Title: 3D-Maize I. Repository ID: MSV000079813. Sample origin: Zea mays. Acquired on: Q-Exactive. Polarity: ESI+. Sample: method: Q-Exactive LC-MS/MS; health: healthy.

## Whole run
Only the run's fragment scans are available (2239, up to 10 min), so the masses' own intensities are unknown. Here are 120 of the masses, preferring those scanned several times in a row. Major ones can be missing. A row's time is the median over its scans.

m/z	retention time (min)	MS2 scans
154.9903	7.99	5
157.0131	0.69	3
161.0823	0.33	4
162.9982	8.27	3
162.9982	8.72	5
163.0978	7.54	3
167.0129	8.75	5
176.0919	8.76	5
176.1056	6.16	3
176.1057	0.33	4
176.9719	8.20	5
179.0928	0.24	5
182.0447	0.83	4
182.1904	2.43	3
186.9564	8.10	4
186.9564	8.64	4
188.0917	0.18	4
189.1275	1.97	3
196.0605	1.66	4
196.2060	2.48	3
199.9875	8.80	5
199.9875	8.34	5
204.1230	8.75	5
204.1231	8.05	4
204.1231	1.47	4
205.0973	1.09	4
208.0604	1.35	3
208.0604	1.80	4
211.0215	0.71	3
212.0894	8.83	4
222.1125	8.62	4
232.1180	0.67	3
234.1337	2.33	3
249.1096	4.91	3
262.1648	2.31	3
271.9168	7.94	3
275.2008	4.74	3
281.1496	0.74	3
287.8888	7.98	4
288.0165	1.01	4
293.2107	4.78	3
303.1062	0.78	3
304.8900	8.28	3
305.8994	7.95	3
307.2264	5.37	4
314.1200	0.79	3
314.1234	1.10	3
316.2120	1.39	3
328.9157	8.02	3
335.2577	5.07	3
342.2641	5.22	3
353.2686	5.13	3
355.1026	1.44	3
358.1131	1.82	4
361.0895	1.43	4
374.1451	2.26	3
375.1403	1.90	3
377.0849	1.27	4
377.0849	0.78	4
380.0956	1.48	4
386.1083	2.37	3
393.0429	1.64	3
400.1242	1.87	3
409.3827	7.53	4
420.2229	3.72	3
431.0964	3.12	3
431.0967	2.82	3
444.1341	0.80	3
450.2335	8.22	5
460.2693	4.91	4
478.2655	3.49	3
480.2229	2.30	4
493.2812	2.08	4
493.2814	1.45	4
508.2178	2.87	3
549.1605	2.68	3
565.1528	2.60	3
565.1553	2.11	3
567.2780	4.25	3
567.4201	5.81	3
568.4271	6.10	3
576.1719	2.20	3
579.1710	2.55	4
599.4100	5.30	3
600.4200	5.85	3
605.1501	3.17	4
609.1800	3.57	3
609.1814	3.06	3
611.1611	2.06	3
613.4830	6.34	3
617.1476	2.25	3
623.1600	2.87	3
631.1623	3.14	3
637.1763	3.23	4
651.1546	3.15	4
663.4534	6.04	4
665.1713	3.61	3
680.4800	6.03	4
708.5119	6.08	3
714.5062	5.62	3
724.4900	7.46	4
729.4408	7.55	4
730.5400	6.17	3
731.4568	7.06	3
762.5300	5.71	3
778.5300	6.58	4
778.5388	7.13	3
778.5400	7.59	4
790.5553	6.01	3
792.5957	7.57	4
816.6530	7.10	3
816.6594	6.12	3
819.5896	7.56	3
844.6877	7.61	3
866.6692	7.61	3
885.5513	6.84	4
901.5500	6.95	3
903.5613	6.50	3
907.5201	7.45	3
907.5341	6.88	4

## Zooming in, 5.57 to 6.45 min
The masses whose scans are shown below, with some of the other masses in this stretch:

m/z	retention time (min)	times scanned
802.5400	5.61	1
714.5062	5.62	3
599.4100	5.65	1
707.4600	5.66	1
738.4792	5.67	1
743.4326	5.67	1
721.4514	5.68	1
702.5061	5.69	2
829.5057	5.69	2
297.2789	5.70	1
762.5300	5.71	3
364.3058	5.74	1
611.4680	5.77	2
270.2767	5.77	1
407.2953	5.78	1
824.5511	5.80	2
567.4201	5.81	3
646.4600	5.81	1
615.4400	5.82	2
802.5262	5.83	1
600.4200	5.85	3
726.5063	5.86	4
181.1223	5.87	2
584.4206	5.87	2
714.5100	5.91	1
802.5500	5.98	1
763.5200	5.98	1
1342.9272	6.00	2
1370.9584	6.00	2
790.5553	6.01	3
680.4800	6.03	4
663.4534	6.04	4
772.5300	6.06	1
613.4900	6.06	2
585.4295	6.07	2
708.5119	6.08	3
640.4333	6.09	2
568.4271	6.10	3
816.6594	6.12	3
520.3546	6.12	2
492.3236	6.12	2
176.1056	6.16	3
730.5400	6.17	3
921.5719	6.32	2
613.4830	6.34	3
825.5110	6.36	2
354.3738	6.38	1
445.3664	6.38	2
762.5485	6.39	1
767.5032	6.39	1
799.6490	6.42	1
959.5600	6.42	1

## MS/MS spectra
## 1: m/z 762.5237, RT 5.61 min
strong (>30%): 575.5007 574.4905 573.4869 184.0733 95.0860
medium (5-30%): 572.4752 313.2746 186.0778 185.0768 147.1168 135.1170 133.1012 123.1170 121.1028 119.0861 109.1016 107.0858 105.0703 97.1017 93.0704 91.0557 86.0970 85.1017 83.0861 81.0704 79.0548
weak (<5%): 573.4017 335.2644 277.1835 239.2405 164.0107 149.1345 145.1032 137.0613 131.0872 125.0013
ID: Small ions: 147.1168 C11H15+, 135.1170 C10H15+, 133.1012 C10H13+, 123.1170 C9H15+, 119.0861 C9H11+, 109.1016 C8H13+, 107.0858 C8H11+, 105.0703 C8H9+, 97.1017 C7H13+, 95.0860 C7H11+, 93.0704 C7H9+, 86.0970 C5H12N+, 85.1017 C6H13+, 83.0861 C6H11+, 81.0704 C6H9+, 79.0548 C6H7+. Formula: undetermined. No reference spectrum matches.

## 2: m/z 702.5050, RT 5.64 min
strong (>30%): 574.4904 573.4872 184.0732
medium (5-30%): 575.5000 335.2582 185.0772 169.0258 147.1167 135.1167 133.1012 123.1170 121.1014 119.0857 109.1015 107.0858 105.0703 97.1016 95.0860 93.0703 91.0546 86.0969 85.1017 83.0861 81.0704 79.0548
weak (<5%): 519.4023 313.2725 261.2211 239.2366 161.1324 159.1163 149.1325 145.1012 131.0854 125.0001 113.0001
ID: Ion formula C38H73NO8P+; adduct and structure open. Likely class: Glycerophospholipids.
Annotated peaks:
79.0548 C6H7+
81.0704 C6H9+
83.0861 C6H11+
85.1017 C6H13+
86.0969 C5H12N+
91.0546 C7H7+
93.0703 C7H9+
95.0860 C7H11+
97.1016 C7H13+
105.0703 C8H9+
107.0858 C8H11+
109.1015 C8H13+
119.0857 C9H11+
121.1014 C9H13+
123.1170 C9H15+
131.0854 C10H11+
133.1012 C10H13+
135.1167 C10H15+
145.1012 C11H13+
147.1167 C11H15+
169.0258 C4H10O5P+
184.0732 C5H15NO4P+
239.2366 C16H31O+
261.2211 C18H29O+
335.2582 C21H35O3+
573.4872 C37H65O4+

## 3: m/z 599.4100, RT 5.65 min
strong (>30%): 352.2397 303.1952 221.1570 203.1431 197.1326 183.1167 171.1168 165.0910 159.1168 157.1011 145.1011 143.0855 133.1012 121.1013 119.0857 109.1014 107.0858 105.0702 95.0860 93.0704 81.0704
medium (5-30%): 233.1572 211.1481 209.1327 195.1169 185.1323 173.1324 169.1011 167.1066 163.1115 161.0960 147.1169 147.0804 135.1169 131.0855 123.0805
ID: Ion formula C40H55O4+; adduct and structure open. Likely class: Prenol lipids.
Annotated peaks:
81.0704 C6H9+
93.0704 C7H9+
95.0860 C7H11+
105.0702 C8H9+
107.0858 C8H11+
109.1014 C8H13+
119.0857 C9H11+
121.1013 C9H13+
123.0805 C8H11O+
131.0855 C10H11+
133.1012 C10H13+
135.1169 C10H15+
143.0855 C11H11+
145.1011 C11H13+
147.0804 C10H11O+
147.1169 C11H15+
157.1011 C12H13+
159.1168 C12H15+
161.0960 C11H13O+
163.1115 C11H15O+
165.0910 C10H13O2+
167.1066 C10H15O2+
169.1011 C13H13+
171.1168 C13H15+
173.1324 C13H17+
183.1167 C14H15+
185.1323 C14H17+
195.1169 C15H15+
197.1326 C15H17+
203.1431 C14H19O+
209.1327 C16H17+
211.1481 C16H19+
303.1952 C19H27O3+
352.2397 C24H32O2+•

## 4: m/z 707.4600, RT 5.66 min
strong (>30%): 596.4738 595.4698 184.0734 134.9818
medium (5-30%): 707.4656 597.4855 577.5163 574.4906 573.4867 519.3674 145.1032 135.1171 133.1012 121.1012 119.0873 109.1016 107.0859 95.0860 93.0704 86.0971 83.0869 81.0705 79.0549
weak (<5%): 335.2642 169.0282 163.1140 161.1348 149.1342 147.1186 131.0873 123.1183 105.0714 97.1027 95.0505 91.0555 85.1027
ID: Small ions: 135.1171 C10H15+, 133.1012 C10H13+, 121.1012 C9H13+, 109.1016 C8H13+, 107.0859 C8H11+, 95.0860 C7H11+, 93.0704 C7H9+, 86.0971 C5H12N+, 81.0705 C6H9+, 79.0549 C6H7+. Formula: undetermined. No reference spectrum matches.

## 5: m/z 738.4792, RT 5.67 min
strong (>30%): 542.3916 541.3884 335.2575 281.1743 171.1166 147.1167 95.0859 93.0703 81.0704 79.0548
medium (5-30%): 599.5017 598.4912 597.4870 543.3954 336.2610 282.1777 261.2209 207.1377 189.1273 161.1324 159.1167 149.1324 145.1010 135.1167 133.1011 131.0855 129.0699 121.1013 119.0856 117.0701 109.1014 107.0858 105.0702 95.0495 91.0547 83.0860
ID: Best ion formula, uncertain: C40H68NO11+. Another ion of the same compound would help confirm this.
Annotated peaks:
79.0548 C6H7+
81.0704 C6H9+
83.0860 C6H11+
91.0547 C7H7+
93.0703 C7H9+
95.0495 C6H7O+
95.0859 C7H11+
105.0702 C8H9+
107.0858 C8H11+
109.1014 C8H13+
117.0701 C9H9+
119.0856 C9H11+
121.1013 C9H13+
129.0699 C10H9+
131.0855 C10H11+
133.1011 C10H13+
135.1167 C10H15+
145.1010 C11H13+
147.1167 C11H15+
149.1324 C11H17+
159.1167 C12H15+
161.1324 C12H17+
171.1166 C13H15+
189.1273 C13H17O+
207.1377 C13H19O2+
261.2209 C18H29O+
281.1743 C16H25O4+
335.2575 C21H35O3+
541.3884 C34H53O5+
597.4870 C39H65O4+

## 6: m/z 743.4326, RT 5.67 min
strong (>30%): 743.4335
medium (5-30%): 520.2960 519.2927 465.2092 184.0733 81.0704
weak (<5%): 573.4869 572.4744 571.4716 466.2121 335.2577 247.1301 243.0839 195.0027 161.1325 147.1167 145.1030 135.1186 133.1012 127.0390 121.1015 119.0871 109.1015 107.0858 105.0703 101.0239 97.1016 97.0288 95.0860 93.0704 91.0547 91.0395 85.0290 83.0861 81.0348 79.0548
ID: Small ions: 161.1325 C12H17+, 147.1167 C11H15+, 133.1012 C10H13+, 121.1015 C9H13+, 109.1015 C8H13+, 107.0858 C8H11+, 105.0703 C8H9+, 101.0239 C4H5O3+, 97.1016 C7H13+, 97.0288 C5H5O2+, 95.0860 C7H11+, 93.0704 C7H9+, 91.0547 C7H7+, 91.0395 C3H7O3+, 85.0290 C4H5O2+, 83.0861 C6H11+, 81.0704 C6H9+, 79.0548 C6H7+. Formula: undetermined. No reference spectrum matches.

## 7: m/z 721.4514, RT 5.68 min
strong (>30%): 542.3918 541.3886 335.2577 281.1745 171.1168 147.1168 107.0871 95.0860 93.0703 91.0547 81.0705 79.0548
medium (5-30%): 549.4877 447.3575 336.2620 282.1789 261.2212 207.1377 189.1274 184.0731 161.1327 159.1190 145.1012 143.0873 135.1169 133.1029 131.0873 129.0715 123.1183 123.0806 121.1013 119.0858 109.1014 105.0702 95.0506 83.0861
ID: Best ion formula, uncertain: C40H65O11+. Another ion of the same compound would help confirm this.
Annotated peaks:
79.0548 C6H7+
81.0705 C6H9+
83.0861 C6H11+
91.0547 C7H7+
93.0703 C7H9+
95.0860 C7H11+
105.0702 C8H9+
109.1014 C8H13+
119.0858 C9H11+
121.1013 C9H13+
123.0806 C8H11O+
135.1169 C10H15+
145.1012 C11H13+
147.1168 C11H15+
161.1327 C12H17+
171.1168 C13H15+
189.1274 C13H17O+
207.1377 C13H19O2+
261.2212 C18H29O+
281.1745 C16H25O4+
335.2577 C21H35O3+
541.3886 C34H53O5+

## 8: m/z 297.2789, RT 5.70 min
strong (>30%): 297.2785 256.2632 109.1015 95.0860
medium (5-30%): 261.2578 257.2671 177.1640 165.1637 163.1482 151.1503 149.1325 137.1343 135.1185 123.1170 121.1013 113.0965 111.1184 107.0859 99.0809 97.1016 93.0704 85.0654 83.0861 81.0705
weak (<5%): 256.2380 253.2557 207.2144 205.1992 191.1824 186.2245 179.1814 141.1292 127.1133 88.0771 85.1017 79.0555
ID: C19H37O2+; most likely C19H36O2 as [M+H]+. No structure assigned.
Annotated peaks:
81.0705 C6H9+
83.0861 C6H11+
85.0654 C5H9O+
85.1017 C6H13+
93.0704 C7H9+
95.0860 C7H11+
97.1016 C7H13+
99.0809 C6H11O+
107.0859 C8H11+
109.1015 C8H13+
113.0965 C7H13O+
121.1013 C9H13+
123.1170 C9H15+
149.1325 C11H17+
163.1482 C12H19+
165.1637 C12H21+
261.2578 C19H33+
297.2785 precursor

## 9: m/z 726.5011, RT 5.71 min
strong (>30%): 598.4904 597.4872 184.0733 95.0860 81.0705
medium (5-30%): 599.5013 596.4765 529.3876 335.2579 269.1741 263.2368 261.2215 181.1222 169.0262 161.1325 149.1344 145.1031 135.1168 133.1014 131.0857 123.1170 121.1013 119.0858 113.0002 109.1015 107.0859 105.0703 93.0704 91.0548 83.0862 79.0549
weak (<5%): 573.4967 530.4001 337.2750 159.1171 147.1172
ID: Small ions: 161.1325 C12H17+, 135.1168 C10H15+, 133.1014 C10H13+, 131.0857 C10H11+, 123.1170 C9H15+, 121.1013 C9H13+, 119.0858 C9H11+, 109.1015 C8H13+, 107.0859 C8H11+, 105.0703 C8H9+, 95.0860 C7H11+, 93.0704 C7H9+, 91.0548 C7H7+, 83.0862 C6H11+, 81.0705 C6H9+, 79.0549 C6H7+. Formula: undetermined. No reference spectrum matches.

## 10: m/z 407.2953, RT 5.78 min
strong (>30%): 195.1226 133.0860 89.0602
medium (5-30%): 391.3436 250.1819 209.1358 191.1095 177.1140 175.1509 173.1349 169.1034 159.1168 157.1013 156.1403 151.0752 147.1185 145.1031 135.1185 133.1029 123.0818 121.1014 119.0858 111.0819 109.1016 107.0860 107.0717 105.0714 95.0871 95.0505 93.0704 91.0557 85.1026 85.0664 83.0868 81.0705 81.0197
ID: Best ion formula, uncertain: C28H39O2+. This scan alone may not settle the call.
Annotated peaks:
81.0705 C6H9+
93.0704 C7H9+
107.0860 C8H11+
109.1016 C8H13+
119.0858 C9H11+
121.1014 C9H13+
151.0752 C9H11O2+
157.1013 C12H13+
159.1168 C12H15+

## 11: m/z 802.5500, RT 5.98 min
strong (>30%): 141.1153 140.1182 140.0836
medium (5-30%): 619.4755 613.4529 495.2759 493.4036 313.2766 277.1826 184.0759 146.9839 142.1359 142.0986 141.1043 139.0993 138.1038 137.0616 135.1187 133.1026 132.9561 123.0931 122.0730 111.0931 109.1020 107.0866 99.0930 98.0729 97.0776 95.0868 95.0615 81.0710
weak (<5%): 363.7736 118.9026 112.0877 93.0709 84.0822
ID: Small ions: 140.1182 C7H14N3+, 109.1020 C8H13+. Formula: undetermined. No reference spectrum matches.

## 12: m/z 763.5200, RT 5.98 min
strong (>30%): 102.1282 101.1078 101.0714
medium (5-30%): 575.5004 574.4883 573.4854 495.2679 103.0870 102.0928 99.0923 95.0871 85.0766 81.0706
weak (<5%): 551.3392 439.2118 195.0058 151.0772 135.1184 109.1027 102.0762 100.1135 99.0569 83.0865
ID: Best ion formula, uncertain: C40H75O13+. Another ion of the same compound would help confirm this. Some main peaks are unassigned, so the spectrum may be mixed.

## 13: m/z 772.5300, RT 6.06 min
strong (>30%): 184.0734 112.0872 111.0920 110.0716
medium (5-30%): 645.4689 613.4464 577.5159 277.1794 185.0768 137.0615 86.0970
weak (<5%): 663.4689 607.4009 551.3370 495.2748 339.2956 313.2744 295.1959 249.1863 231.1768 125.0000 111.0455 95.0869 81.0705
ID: Small ions: 112.0872 C5H10N3+, 111.0920 C6H11N2+, 110.0716 C5H8N3+, 86.0970 C5H12N+. Possible markers: 110.0716 (histidine immonium). Formula: undetermined. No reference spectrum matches.

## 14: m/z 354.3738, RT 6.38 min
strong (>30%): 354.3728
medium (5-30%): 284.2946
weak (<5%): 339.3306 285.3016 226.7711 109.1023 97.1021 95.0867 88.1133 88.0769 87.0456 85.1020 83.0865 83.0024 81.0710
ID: Likely amylamine-C18:0, CCCCCCCCCCCCCCCCCC(=O)NCCCCC or a close isomer (C23H47NO, [M+H]+). Likely class: Fatty Acyls.
Ranked candidates for C23H47NO [M+H]+:
amylamine-C18:0, CCCCCCCCCCCCCCCCCC(=O)NCCCCC: 0.05
CCCCCCCCCCCCCCCCCC(=O)NCC(C)CC (in silico): 0.05
N-(3-methylbutyl)octadecanamide, CCCCCCCCCCCCCCCCCC(=O)NCCC(C)C: 0.04
something else: 0.86
Annotated peaks:
81.0710 C6H9+
83.0865 C6H11+
85.1020 C6H13+
88.0769 C4H10NO+
95.0867 C7H11+
97.1021 C7H13+
109.1023 C8H13+
284.2946 C18H38NO+
354.3728 precursor

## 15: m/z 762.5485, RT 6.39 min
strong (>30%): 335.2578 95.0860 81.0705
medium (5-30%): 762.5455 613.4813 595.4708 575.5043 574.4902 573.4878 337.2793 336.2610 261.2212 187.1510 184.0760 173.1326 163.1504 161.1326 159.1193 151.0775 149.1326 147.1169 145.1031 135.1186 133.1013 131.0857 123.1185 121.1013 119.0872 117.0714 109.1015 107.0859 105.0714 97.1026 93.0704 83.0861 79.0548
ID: Small ions: 173.1326 C13H17+, 161.1326 C12H17+, 149.1326 C11H17+, 147.1169 C11H15+, 133.1013 C10H13+, 131.0857 C10H11+, 121.1013 C9H13+, 109.1015 C8H13+, 107.0859 C8H11+, 95.0860 C7H11+, 93.0704 C7H9+, 83.0861 C6H11+, 81.0705 C6H9+, 79.0548 C6H7+. Formula: undetermined. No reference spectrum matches.

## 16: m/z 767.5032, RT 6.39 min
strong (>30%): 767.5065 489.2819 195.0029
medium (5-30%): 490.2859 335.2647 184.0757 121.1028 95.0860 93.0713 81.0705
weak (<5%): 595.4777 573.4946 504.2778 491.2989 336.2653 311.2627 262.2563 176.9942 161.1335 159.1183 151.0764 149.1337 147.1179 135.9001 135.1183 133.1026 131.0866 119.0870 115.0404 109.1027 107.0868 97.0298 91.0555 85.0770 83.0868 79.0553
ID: Small ions: 151.0764 C9H11O2+, 95.0860 C7H11+, 81.0705 C6H9+. Formula: undetermined. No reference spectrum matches.

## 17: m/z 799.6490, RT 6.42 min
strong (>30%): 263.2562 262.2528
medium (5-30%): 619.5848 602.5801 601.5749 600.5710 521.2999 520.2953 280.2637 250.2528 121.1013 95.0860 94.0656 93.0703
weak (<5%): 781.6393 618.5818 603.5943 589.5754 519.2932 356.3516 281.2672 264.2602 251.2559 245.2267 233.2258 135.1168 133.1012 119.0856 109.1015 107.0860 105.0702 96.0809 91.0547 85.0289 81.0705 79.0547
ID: Best ion formula, uncertain: C46H88NO9+. What was isolated is the M+1 isotope of that ion.

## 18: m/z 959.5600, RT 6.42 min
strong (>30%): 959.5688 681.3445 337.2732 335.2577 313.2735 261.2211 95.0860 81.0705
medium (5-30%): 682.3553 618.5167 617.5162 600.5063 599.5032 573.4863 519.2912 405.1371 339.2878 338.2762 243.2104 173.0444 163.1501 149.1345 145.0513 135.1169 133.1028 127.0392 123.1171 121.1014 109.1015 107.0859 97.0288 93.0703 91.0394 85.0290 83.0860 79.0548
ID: Small ions: 145.0513 C7H5N4+, 135.1169 C10H15+, 127.0392 C6H7O3+, 123.1171 C9H15+, 121.1014 C9H13+, 109.1015 C8H13+, 107.0859 C8H11+, 97.0288 C5H5O2+, 95.0860 C7H11+, 93.0703 C7H9+, 91.0394 C3H7O3+, 85.0290 C4H5O2+, 83.0860 C6H11+, 81.0705 C6H9+, 79.0548 C6H7+. Formula: undetermined. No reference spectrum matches.

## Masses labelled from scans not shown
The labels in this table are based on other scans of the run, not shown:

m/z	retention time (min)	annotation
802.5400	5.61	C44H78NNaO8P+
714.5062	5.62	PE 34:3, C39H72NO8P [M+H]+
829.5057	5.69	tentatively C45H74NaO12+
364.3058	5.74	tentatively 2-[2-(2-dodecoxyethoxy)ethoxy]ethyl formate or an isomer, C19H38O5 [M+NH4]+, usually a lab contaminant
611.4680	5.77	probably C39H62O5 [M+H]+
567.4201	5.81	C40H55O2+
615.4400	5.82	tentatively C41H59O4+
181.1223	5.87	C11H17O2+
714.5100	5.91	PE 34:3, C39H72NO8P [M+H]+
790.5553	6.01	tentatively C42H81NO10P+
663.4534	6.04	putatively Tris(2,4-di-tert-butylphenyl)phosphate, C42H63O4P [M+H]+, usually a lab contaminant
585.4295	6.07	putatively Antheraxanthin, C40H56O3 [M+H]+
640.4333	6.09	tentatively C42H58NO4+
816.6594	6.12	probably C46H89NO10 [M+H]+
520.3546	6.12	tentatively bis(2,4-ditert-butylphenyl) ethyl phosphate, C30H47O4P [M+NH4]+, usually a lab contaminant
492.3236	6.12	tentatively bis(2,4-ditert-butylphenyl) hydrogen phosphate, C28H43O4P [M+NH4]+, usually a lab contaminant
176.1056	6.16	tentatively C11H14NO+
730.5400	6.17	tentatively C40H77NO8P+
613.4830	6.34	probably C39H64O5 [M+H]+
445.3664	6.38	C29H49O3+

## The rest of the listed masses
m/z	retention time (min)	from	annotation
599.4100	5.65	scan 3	C40H55O4+
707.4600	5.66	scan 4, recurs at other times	no label (perhaps background, or a peak's tail)
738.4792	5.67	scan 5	tentatively C40H68NO11+
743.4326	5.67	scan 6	no label
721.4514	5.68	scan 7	tentatively C40H65O11+
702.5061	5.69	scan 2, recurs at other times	C38H73NO8P+ (perhaps background, or a peak's tail)
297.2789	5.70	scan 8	probably C19H36O2 [M+H]+
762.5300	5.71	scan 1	no label
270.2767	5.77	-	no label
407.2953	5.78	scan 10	tentatively C28H39O2+
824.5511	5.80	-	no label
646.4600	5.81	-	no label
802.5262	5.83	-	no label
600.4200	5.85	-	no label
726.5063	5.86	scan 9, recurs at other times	no label (perhaps background, or a peak's tail)
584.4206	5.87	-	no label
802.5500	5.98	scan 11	no label
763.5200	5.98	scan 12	tentatively C40H75O13+ (the spectrum may be mixed)
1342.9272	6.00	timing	probably [2M+NH4]+ of the molecule that gives 663.4534 (putatively Tris(2,4-di-tert-butylphenyl)phosphate), usually a lab contaminant
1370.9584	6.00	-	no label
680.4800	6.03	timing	probably [M+NH4]+ of the molecule that gives 663.4534 (putatively Tris(2,4-di-tert-butylphenyl)phosphate), usually a lab contaminant
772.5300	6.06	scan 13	no label
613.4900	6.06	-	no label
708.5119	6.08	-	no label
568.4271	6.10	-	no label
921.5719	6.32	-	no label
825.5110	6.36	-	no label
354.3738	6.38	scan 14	likely amylamine-C18:0 or an isomer, C23H47NO [M+H]+
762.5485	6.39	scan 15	no label
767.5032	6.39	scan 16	no label
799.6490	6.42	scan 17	perhaps an isotope peak of C46H88NO9+
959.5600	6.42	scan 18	no label

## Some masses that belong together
- At 6.04 min, 3 masses probably come from one molecule, putatively Tris(2,4-di-tert-butylphenyl)phosphate (C42H63O4P), usually a lab contaminant: 663.4534 [M+H]+, 680.4800 [M+NH4]+ and 1342.9272 [2M+NH4]+.